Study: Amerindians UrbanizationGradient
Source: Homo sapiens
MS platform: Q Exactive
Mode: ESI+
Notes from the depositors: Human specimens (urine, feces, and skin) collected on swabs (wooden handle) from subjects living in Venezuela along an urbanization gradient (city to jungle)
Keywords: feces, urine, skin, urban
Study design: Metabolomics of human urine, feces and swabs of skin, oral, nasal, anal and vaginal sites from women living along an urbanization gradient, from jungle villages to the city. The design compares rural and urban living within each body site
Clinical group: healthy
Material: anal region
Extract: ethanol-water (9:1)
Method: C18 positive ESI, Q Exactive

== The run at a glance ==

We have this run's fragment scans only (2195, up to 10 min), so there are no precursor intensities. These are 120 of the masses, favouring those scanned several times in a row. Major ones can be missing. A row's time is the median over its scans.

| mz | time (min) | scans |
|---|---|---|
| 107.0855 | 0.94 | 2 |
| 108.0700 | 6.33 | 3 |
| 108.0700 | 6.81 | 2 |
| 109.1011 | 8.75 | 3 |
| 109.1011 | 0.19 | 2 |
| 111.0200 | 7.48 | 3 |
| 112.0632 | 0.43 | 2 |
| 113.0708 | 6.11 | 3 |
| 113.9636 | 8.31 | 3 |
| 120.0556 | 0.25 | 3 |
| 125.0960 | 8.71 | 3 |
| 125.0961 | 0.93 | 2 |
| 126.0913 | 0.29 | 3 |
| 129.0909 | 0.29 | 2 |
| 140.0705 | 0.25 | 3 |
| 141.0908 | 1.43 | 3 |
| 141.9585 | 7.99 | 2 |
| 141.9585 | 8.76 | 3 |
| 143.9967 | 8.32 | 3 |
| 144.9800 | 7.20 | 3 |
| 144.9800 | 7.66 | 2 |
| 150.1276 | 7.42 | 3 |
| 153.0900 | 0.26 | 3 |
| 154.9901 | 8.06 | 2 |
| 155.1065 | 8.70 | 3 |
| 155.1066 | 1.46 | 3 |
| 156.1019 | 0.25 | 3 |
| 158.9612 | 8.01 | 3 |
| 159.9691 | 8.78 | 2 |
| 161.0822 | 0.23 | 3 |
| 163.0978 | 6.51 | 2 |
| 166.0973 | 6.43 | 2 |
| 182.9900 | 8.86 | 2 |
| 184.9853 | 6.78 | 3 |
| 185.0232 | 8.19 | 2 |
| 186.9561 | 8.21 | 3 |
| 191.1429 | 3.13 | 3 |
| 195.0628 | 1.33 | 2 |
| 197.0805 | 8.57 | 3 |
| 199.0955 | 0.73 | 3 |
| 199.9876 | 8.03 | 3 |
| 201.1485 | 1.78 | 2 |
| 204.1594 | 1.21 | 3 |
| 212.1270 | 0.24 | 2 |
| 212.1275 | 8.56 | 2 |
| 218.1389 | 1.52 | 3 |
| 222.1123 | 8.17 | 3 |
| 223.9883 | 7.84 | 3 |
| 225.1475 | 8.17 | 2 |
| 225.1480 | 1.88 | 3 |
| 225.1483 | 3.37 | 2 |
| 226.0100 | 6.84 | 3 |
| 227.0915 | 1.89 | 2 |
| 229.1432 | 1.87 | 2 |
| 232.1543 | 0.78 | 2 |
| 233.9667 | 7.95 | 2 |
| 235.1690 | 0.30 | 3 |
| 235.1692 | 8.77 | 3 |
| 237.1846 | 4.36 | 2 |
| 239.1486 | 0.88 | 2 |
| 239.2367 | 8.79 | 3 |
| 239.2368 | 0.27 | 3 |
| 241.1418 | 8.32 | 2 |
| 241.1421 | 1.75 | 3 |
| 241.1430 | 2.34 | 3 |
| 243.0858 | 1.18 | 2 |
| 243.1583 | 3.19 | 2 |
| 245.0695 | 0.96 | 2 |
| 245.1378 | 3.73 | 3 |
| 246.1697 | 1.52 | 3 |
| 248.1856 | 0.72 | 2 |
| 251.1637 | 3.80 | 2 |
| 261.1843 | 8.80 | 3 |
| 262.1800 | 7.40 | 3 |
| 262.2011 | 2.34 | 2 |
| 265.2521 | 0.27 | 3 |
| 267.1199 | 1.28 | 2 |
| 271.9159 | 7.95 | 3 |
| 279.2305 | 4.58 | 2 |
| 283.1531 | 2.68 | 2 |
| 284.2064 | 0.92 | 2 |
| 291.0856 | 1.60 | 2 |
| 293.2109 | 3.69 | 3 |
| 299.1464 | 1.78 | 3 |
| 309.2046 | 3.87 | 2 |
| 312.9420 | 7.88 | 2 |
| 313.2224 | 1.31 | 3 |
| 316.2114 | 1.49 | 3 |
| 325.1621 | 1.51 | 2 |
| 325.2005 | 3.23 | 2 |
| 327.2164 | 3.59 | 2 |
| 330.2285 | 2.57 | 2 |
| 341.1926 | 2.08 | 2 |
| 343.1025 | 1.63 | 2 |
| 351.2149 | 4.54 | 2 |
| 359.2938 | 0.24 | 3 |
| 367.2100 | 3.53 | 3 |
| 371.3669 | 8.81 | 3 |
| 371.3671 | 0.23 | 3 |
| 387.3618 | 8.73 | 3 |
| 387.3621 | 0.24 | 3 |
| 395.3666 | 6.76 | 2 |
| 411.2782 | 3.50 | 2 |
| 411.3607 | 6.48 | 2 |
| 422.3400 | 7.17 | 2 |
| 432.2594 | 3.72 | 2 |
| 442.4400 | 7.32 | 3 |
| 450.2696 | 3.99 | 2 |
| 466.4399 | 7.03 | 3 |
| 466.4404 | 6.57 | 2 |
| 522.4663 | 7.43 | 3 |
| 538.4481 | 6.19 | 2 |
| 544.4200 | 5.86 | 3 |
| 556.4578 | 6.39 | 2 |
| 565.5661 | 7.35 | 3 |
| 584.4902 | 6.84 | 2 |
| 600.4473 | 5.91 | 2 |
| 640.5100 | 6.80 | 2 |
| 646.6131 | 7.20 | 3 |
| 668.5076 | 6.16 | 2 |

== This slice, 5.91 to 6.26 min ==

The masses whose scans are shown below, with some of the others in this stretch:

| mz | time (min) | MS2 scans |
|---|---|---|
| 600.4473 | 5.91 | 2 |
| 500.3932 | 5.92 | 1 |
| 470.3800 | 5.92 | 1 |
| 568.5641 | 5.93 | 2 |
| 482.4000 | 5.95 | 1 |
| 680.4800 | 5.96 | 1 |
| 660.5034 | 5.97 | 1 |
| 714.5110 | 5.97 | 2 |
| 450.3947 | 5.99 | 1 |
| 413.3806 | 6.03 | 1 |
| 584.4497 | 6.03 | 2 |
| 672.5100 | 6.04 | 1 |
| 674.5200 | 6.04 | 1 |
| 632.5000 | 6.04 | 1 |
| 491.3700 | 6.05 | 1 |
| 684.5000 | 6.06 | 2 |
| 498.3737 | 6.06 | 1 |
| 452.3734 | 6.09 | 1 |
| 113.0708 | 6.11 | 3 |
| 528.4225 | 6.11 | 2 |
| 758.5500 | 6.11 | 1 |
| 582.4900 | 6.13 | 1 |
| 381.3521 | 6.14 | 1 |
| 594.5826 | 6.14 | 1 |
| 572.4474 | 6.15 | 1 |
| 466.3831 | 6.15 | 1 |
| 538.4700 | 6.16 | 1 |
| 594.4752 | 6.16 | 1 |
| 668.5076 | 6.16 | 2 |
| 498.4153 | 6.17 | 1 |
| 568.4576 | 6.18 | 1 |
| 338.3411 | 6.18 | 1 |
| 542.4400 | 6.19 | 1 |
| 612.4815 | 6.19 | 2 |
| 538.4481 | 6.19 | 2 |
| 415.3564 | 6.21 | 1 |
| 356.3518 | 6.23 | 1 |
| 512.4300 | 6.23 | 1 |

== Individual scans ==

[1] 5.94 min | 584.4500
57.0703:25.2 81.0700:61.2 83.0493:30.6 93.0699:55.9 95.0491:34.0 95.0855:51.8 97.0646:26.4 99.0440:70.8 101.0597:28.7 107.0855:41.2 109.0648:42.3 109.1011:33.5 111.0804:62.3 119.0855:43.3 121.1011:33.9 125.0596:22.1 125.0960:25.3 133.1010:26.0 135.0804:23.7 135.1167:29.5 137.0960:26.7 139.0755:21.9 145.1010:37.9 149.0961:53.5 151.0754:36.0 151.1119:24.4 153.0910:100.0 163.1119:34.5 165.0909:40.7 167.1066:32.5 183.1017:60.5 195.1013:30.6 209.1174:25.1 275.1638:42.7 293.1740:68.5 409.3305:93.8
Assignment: Likely formula C33H58O7 ([M+NH4]+, ion C33H62NO7+). Estimated probability 0.87.
Peaks: 57.0703: C4H9+; 81.0700: C6H9+; 83.0493: C5H7O+; 93.0699: C7H9+; 95.0491: C6H7O+; 95.0855: C7H11+; 97.0646: C6H9O+; 99.0440: C5H7O2+; 101.0597: C5H9O2+; 107.0855: C8H11+; 109.0648: C7H9O+; 109.1011: C8H13+; 111.0804: C7H11O+; 119.0855: C9H11+; 125.0596: C7H9O2+; 135.1167: C10H15+; 137.0960: C9H13O+; 139.0755: C8H11O2+; 145.1010: C11H13+; 149.0961: C10H13O+; 151.0754: C9H11O2+; 151.1119: C10H15O+; 153.0910: C9H13O2+; 163.1119: C11H15O+; 165.0909: C10H13O2+; 167.1066: C10H15O2+; 183.1017: C10H15O3+; 195.1013: C11H15O3+; 209.1174: C12H17O3+; 275.1638: C17H23O3+; 293.1740: C17H25O4+; 409.3305: C25H45O4+ (C8H17NO3 lost)

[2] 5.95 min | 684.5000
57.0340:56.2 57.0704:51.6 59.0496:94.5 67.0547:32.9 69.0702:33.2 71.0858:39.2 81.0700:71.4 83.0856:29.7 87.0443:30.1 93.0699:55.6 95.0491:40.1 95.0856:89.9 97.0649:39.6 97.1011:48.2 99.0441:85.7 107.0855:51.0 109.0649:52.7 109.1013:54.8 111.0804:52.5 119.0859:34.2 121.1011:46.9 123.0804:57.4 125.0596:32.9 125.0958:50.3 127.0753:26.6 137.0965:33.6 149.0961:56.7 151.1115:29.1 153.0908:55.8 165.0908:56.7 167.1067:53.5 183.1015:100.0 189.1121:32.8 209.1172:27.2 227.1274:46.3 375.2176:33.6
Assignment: Formula candidates: C45H66NO4+, score 0.12; C38H70NO9+, score 0.09. By mass alone: 137.0965 C9H13O+, 119.0859 C9H11+, 109.1013 C8H13+, 107.0855 C8H11+, 97.1011 C7H13+, 95.0856 C7H11+, 93.0699 C7H9+, 87.0443 C4H7O2+, 83.0856 C6H11+, 81.0700 C6H9+, 71.0858 C5H11+, 69.0702 C5H9+, 67.0547 C5H7+, 59.0496 C3H7O+, 57.0704 C4H9+, 57.0340 C3H5O+.

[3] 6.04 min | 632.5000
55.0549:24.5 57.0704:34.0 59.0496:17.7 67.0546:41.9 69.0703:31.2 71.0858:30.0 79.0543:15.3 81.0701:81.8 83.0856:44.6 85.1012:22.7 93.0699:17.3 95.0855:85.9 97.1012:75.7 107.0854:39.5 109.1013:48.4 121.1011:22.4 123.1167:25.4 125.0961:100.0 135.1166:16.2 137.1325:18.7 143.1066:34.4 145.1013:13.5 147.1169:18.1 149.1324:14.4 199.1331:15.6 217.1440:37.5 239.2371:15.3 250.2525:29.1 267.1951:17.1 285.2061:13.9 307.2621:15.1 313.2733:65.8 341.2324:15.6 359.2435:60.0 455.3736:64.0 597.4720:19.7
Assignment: Formula candidates: C35H71NO6P+, score 0.62. Under C35H71NO6P+: assigned ions: 313.2733 C19H37O3+, 307.2621 C20H35O2+, 267.1951 C16H27O3+, 250.2525 C17H32N+, 239.2371 C16H31O+, 199.1331 C11H19O3+, 149.1324 C11H17+, 147.1169 C11H15+, 145.1013 C11H13+, 143.1066 C8H15O2+, 137.1325 C10H17+, 135.1166 C10H15+, 123.1167 C9H15+, 109.1013 C8H13+, 107.0854 C8H11+, 97.1012 C7H13+, 95.0855 C7H11+, 93.0699 C7H9+, 85.1012 C6H13+, 83.0856 C6H11+, 81.0701 C6H9+, 79.0543 C6H7+, 71.0858 C5H11+, 69.0703 C5H9+, 67.0546 C5H7+, 59.0496 C3H7O+, 57.0704 C4H9+, 55.0549 C4H7+.

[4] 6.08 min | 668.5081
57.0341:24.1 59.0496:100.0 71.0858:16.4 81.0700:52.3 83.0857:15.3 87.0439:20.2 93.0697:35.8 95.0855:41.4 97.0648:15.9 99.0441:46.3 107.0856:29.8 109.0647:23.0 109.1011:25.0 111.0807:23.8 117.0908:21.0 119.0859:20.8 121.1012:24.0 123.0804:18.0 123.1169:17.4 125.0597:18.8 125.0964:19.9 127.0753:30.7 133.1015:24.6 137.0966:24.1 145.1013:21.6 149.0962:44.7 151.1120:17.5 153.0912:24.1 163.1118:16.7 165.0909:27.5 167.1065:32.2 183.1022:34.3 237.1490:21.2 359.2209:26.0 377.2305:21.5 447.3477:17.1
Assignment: Likely formula C38H66O8 ([M+NH4]+, ion C38H70NO8+). Estimated probability 0.74.
Peaks: 57.0341: C3H5O+; 59.0496: C3H7O+; 71.0858: C5H11+; 81.0700: C6H9+; 83.0857: C6H11+; 87.0439: C4H7O2+; 93.0697: C7H9+; 95.0855: C7H11+; 97.0648: C6H9O+; 99.0441: C5H7O2+; 107.0856: C8H11+; 109.0647: C7H9O+; 109.1011: C8H13+; 111.0807: C7H11O+; 117.0908: C6H13O2+; 119.0859: C9H11+; 123.1169: C9H15+; 125.0597: C7H9O2+; 127.0753: C7H11O2+; 137.0966: C9H13O+; 145.1013: C11H13+; 149.0962: C10H13O+; 151.1120: C10H15O+; 153.0912: C9H13O2+; 163.1118: C11H15O+; 165.0909: C10H13O2+; 167.1065: C10H15O2+; 183.1022: C10H15O3+; 237.1490: C14H21O3+; 359.2209: C22H31O4+; 447.3477: C28H47O4+

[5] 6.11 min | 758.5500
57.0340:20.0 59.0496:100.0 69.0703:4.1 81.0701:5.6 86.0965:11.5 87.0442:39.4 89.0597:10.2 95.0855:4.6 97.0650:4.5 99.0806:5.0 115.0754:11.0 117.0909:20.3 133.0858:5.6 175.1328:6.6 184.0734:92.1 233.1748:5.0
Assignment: Formula candidates: C45H77NO6P+, score 0.27. By mass alone: 99.0806 C6H11O+, 89.0597 C4H9O2+, 87.0442 C4H7O2+, 86.0965 C5H12N+, 81.0701 C6H9+, 59.0496 C3H7O+, 57.0340 C3H5O+.

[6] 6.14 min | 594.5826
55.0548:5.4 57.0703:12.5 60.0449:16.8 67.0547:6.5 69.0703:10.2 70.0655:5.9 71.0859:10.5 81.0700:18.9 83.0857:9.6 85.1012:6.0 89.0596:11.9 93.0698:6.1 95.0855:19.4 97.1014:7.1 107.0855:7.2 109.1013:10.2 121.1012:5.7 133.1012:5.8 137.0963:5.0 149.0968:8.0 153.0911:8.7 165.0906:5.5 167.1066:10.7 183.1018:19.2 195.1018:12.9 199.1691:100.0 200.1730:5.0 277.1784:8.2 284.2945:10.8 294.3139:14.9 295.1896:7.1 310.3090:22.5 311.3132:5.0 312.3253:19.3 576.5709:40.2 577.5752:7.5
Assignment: A weak lead: Cer 38:1;O2, C38H75NO3, [M+H]+. Estimated probability 0.61.
Peaks: 55.0548: C4H7+; 57.0703: C4H9+; 60.0449: C2H6NO+; 67.0547: C5H7+; 69.0703: C5H9+; 70.0655: C4H8N+; 71.0859: C5H11+; 81.0700: C6H9+; 83.0857: C6H11+; 85.1012: C6H13+; 93.0698: C7H9+; 95.0855: C7H11+; 97.1014: C7H13+; 107.0855: C8H11+; 109.1013: C8H13+; 137.0963: C9H13O+; 149.0968: C10H13O+; 153.0911: C9H13O2+; 165.0906: C10H13O2+; 167.1066: C10H15O2+; 183.1018: C10H15O3+; 199.1691: C12H23O2+; 284.2945: C18H38NO+; 294.3139: C20H40N+; 310.3090: C20H40NO+; 312.3253: C20H42NO+; 576.5709: C38H74NO2+ (H2O lost)

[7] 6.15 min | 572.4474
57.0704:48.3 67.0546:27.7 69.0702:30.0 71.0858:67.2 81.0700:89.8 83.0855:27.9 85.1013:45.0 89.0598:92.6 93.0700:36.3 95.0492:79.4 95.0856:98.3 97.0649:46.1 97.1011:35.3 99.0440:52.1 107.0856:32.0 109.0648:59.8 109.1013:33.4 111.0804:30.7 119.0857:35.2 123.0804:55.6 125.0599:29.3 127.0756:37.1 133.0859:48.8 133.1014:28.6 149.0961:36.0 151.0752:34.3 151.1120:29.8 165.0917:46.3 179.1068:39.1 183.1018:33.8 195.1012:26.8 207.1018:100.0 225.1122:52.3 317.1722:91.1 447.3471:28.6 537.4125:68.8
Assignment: Best ion formula, uncertain: C32H62NO7+. Estimated probability 0.78.
Peaks: 57.0704: C4H9+; 67.0546: C5H7+; 69.0702: C5H9+; 71.0858: C5H11+; 81.0700: C6H9+; 83.0855: C6H11+; 85.1013: C6H13+; 93.0700: C7H9+; 95.0492: C6H7O+; 95.0856: C7H11+; 97.0649: C6H9O+; 97.1011: C7H13+; 99.0440: C5H7O2+; 107.0856: C8H11+; 109.0648: C7H9O+; 109.1013: C8H13+; 111.0804: C7H11O+; 119.0857: C9H11+; 125.0599: C7H9O2+; 127.0756: C7H11O2+; 149.0961: C10H13O+; 151.0752: C9H11O2+; 151.1120: C10H15O+; 165.0917: C10H13O2+; 179.1068: C11H15O2+; 183.1018: C10H15O3+; 195.1012: C11H15O3+; 207.1018: C12H15O3+; 225.1122: C12H17O4+; 537.4125: C32H57O6+ (H2O + NH3 lost)

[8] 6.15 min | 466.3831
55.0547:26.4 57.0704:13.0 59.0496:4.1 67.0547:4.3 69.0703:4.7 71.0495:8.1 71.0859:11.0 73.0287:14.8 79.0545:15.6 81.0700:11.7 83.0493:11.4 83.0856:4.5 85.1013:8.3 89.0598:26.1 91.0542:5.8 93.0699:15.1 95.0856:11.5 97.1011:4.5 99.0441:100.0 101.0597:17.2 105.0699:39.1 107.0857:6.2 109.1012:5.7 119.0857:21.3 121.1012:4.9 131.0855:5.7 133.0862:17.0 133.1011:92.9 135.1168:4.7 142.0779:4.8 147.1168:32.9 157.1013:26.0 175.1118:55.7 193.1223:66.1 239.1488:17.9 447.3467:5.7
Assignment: By mass alone: 157.1013 C12H13+, 147.1168 C11H15+, 131.0855 C10H11+, 119.0857 C9H11+, 109.1012 C8H13+, 107.0857 C8H11+, 105.0699 C8H9+, 95.0856 C7H11+, 93.0699 C7H9+, 91.0542 C7H7+, 89.0598 C4H9O2+, 85.1013 C6H13+, 83.0493 C5H7O+, 81.0700 C6H9+, 79.0545 C6H7+, 73.0287 C3H5O2+, 71.0859 C5H11+, 71.0495 C4H7O+, 57.0704 C4H9+, 55.0547 C4H7+. Possible markers: 89.0598 (polyethylene glycol unit).

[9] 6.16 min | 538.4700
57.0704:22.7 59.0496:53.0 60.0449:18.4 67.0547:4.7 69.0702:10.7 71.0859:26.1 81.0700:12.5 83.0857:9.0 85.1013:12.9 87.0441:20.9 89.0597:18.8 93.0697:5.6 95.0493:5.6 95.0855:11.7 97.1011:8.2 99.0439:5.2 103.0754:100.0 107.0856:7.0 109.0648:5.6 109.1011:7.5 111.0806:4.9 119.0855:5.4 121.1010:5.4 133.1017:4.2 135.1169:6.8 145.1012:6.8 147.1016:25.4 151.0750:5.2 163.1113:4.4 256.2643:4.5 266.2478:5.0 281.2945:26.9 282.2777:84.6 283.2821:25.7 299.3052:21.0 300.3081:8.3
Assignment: Best ion formula, uncertain: C29H64NO7+. This scan alone may not settle the call. Estimated probability 0.82.
Peaks: 57.0704: C4H9+; 59.0496: C3H7O+; 67.0547: C5H7+; 69.0702: C5H9+; 71.0859: C5H11+; 81.0700: C6H9+; 83.0857: C6H11+; 85.1013: C6H13+; 87.0441: C4H7O2+; 93.0697: C7H9+; 95.0493: C6H7O+; 95.0855: C7H11+; 97.1011: C7H13+; 99.0439: C5H7O2+; 103.0754: C5H11O2+; 107.0856: C8H11+; 109.0648: C7H9O+; 109.1011: C8H13+; 111.0806: C7H11O+; 119.0855: C9H11+; 135.1169: C10H15+; 145.1012: C11H13+; 147.1016: C7H15O3+; 151.0750: C9H11O2+; 163.1113: C11H15O+; 256.2643: C16H34NO+; 266.2478: C17H32NO+; 282.2777: C18H36NO+

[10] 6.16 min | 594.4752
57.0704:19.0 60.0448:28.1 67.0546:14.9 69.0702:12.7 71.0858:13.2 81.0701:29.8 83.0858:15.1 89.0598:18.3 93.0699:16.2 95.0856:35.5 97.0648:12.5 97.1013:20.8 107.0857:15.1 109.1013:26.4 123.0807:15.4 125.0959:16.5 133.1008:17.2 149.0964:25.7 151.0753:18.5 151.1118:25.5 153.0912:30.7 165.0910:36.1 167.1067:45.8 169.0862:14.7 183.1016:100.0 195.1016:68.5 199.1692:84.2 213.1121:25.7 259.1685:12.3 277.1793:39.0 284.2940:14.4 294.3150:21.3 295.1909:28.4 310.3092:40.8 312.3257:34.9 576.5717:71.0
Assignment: Best ion formula, uncertain: C35H64NO6+. This scan alone may not settle the call. Estimated probability 0.73.
Peaks: 57.0704: C4H9+; 67.0546: C5H7+; 69.0702: C5H9+; 71.0858: C5H11+; 81.0701: C6H9+; 83.0858: C6H11+; 93.0699: C7H9+; 95.0856: C7H11+; 97.0648: C6H9O+; 97.1013: C7H13+; 107.0857: C8H11+; 109.1013: C8H13+; 149.0964: C10H13O+; 151.0753: C9H11O2+; 151.1118: C10H15O+; 153.0912: C9H13O2+; 165.0910: C10H13O2+; 167.1067: C10H15O2+; 169.0862: C9H13O3+; 183.1016: C10H15O3+; 195.1016: C11H15O3+; 199.1692: C12H23O2+; 213.1121: C11H17O4+; 259.1685: C17H23O2+; 277.1793: C17H25O3+; 284.2940: C18H38NO+; 294.3150: C20H40N+; 295.1909: C17H27O4+; 310.3092: C20H40NO+; 312.3257: C20H42NO+

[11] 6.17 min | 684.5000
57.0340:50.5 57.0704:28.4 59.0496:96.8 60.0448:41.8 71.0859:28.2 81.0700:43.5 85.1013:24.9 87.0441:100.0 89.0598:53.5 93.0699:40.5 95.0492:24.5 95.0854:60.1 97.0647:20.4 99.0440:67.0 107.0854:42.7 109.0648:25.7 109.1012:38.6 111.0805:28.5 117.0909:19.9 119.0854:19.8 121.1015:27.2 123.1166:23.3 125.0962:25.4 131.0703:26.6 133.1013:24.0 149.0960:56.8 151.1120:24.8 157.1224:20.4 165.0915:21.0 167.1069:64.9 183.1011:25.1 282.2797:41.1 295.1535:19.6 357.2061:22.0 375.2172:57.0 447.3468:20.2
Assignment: Best ion formula, uncertain: C38H70NO9+. Another ion of the same compound would help confirm this. Estimated probability 0.52.
Peaks: 57.0340: C3H5O+; 57.0704: C4H9+; 59.0496: C3H7O+; 60.0448: C2H6NO+; 71.0859: C5H11+; 81.0700: C6H9+; 85.1013: C6H13+; 87.0441: C4H7O2+; 93.0699: C7H9+; 95.0492: C6H7O+; 95.0854: C7H11+; 97.0647: C6H9O+; 99.0440: C5H7O2+; 107.0854: C8H11+; 109.0648: C7H9O+; 109.1012: C8H13+; 111.0805: C7H11O+; 117.0909: C6H13O2+; 119.0854: C9H11+; 123.1166: C9H15+; 131.0703: C6H11O3+; 149.0960: C10H13O+; 151.1120: C10H15O+; 157.1224: C9H17O2+; 165.0915: C10H13O2+; 167.1069: C10H15O2+; 183.1011: C10H15O3+; 282.2797: C18H36NO+; 295.1535: C16H23O5+; 357.2061: C22H29O4+; 375.2172: C22H31O5+; 447.3468: C28H47O4+

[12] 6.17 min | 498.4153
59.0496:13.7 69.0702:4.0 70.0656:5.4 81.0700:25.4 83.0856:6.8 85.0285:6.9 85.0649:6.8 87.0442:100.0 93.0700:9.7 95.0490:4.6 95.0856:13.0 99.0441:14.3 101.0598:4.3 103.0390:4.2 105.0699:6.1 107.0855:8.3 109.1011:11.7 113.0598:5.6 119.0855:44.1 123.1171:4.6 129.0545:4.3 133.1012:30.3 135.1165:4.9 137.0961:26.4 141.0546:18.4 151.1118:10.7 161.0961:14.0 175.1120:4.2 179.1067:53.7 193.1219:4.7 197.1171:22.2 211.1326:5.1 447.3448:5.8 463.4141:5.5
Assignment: Formula candidates: C29H56NO5+, score 0.86. Under C29H56NO5+: fragments: 211.1326 C12H19O3+, 197.1171 C11H17O3+, 193.1219 C12H17O2+, 179.1067 C11H15O2+, 175.1120 C12H15O+, 161.0961 C11H13O+, 151.1118 C10H15O+, 141.0546 C7H9O3+, 137.0961 C9H13O+, 135.1165 C10H15+, 129.0545 C6H9O3+, 123.1171 C9H15+, 119.0855 C9H11+, 113.0598 C6H9O2+, 109.1011 C8H13+, 107.0855 C8H11+, 105.0699 C8H9+, 103.0390 C4H7O3+, 101.0598 C5H9O2+, 99.0441 C5H7O2+, 95.0856 C7H11+, 95.0490 C6H7O+, 93.0700 C7H9+, 87.0442 C4H7O2+, 85.0649 C5H9O+, 85.0285 C4H5O2+, 83.0856 C6H11+, 81.0700 C6H9+, 69.0702 C5H9+, 59.0496 C3H7O+.

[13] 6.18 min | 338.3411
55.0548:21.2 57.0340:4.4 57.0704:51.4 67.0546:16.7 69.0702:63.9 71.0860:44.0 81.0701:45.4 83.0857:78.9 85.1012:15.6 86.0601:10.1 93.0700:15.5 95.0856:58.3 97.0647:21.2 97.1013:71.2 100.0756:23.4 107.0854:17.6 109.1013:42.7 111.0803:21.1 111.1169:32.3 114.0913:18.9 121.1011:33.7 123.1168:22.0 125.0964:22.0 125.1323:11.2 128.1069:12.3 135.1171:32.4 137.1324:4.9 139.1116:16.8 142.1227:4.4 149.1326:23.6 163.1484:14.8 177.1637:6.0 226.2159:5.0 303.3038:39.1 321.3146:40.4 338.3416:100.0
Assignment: Likely formula C22H43NO ([M+H]+, ion C22H44NO+). Estimated probability 0.95.
Peaks: 55.0548: C4H7+; 57.0340: C3H5O+; 57.0704: C4H9+; 67.0546: C5H7+; 69.0702: C5H9+; 71.0860: C5H11+; 81.0701: C6H9+; 83.0857: C6H11+; 85.1012: C6H13+; 86.0601: C4H8NO+; 93.0700: C7H9+; 95.0856: C7H11+; 97.0647: C6H9O+; 97.1013: C7H13+; 100.0756: C5H10NO+; 107.0854: C8H11+; 109.1013: C8H13+; 111.0803: C7H11O+; 111.1169: C8H15+; 114.0913: C6H12NO+; 123.1168: C9H15+; 125.1323: C9H17+; 128.1069: C7H14NO+; 135.1171: C10H15+; 137.1324: C10H17+; 139.1116: C9H15O+ (C13H29N lost); 142.1227: C8H16NO+ (C14H28 lost); 149.1326: C11H17+; 163.1484: C12H19+; 177.1637: C13H21+; 226.2159: C14H28NO+ (C8H16 lost); 303.3038: C22H39+ (H2O + NH3 lost); 321.3146: C22H41O+ (NH3 lost); 338.3416: precursor

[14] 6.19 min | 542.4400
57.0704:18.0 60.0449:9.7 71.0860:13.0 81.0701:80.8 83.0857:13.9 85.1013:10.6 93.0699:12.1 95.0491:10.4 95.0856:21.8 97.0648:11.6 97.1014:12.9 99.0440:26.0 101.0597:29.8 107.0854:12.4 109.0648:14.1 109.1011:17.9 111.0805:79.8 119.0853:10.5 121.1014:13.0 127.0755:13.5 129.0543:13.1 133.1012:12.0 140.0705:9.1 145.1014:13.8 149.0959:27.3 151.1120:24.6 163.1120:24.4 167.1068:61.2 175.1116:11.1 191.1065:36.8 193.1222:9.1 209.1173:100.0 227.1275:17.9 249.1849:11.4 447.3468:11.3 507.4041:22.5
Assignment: Likely formula C31H56O6 ([M+NH4]+, ion C31H60NO6+). This scan alone may not settle the call. Estimated probability 0.75.
Peaks: 57.0704: C4H9+; 71.0860: C5H11+; 81.0701: C6H9+; 83.0857: C6H11+; 85.1013: C6H13+; 93.0699: C7H9+; 95.0491: C6H7O+; 95.0856: C7H11+; 97.0648: C6H9O+; 97.1014: C7H13+; 99.0440: C5H7O2+; 101.0597: C5H9O2+; 107.0854: C8H11+; 109.0648: C7H9O+; 109.1011: C8H13+; 111.0805: C7H11O+; 119.0853: C9H11+; 127.0755: C7H11O2+; 129.0543: C6H9O3+; 145.1014: C11H13+; 149.0959: C10H13O+; 151.1120: C10H15O+; 163.1120: C11H15O+; 167.1068: C10H15O2+; 175.1116: C12H15O+; 191.1065: C12H15O2+; 193.1222: C12H17O2+; 209.1173: C12H17O3+; 227.1275: C12H19O4+; 249.1849: C16H25O2+; 447.3468: C28H47O4+; 507.4041: C31H55O5+ (H2O + NH3 lost)

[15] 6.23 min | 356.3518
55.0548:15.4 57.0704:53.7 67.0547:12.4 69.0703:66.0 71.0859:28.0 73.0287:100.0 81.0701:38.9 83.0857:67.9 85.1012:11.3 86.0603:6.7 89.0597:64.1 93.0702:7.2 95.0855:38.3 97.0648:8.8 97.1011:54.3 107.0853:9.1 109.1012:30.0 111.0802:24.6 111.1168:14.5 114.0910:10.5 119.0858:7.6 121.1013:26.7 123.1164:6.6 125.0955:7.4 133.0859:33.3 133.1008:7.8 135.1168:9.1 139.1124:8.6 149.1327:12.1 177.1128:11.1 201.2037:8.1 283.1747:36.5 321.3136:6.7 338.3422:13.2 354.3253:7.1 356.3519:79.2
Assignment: The ion is C22H46NO2+. Estimated probability 0.99.
Peaks: 55.0548: C4H7+; 57.0704: C4H9+; 67.0547: C5H7+; 69.0703: C5H9+; 71.0859: C5H11+; 73.0287: C3H5O2+; 81.0701: C6H9+; 83.0857: C6H11+; 85.1012: C6H13+; 86.0603: C4H8NO+; 93.0702: C7H9+; 95.0855: C7H11+; 97.0648: C6H9O+; 97.1011: C7H13+; 107.0853: C8H11+; 109.1012: C8H13+; 111.0802: C7H11O+; 111.1168: C8H15+; 114.0910: C6H12NO+; 119.0858: C9H11+; 123.1164: C9H15+; 135.1168: C10H15+; 139.1124: C9H15O+; 149.1327: C11H17+; 321.3136: C22H41O+ (H2O + NH3 lost); 338.3422: C22H44NO+ (H2O lost); 356.3519: precursor

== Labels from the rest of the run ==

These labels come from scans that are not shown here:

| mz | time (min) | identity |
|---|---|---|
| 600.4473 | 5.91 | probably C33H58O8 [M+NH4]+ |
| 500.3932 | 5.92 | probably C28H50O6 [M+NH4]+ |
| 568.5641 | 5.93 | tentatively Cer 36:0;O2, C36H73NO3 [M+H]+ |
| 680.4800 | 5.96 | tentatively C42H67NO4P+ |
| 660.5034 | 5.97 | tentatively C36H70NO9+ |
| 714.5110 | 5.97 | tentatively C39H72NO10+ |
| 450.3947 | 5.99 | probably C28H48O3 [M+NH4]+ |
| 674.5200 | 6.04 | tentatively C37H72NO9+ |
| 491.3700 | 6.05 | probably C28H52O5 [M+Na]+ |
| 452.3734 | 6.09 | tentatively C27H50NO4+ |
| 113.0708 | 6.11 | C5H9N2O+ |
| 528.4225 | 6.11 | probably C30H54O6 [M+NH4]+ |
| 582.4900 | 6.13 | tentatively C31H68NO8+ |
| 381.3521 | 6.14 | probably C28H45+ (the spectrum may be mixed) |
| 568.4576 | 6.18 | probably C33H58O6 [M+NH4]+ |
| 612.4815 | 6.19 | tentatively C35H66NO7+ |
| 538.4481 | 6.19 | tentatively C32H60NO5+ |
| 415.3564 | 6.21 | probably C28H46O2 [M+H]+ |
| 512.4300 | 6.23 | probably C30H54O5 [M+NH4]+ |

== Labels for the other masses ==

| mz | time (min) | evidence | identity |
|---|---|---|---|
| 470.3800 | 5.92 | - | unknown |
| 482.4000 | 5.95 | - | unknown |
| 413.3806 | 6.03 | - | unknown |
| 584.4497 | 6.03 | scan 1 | probably C33H58O7 [M+NH4]+ |
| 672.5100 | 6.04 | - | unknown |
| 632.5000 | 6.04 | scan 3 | unknown |
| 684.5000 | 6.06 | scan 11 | tentatively C38H70NO9+ |
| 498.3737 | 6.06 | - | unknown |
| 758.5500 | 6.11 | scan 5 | unknown |
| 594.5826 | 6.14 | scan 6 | tentatively Cer 38:1;O2, C38H75NO3 [M+H]+ |
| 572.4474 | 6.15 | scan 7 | tentatively C32H62NO7+ |
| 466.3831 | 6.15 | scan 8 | unknown |
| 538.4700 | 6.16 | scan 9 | tentatively C29H64NO7+ |
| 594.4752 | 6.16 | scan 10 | tentatively C35H64NO6+ |
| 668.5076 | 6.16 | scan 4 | probably C38H66O8 [M+NH4]+ |
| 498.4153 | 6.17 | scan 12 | unknown |
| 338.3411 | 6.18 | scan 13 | probably C22H43NO [M+H]+ |
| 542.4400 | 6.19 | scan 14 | probably C31H56O6 [M+NH4]+ |
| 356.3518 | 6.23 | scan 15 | C22H46NO2+ |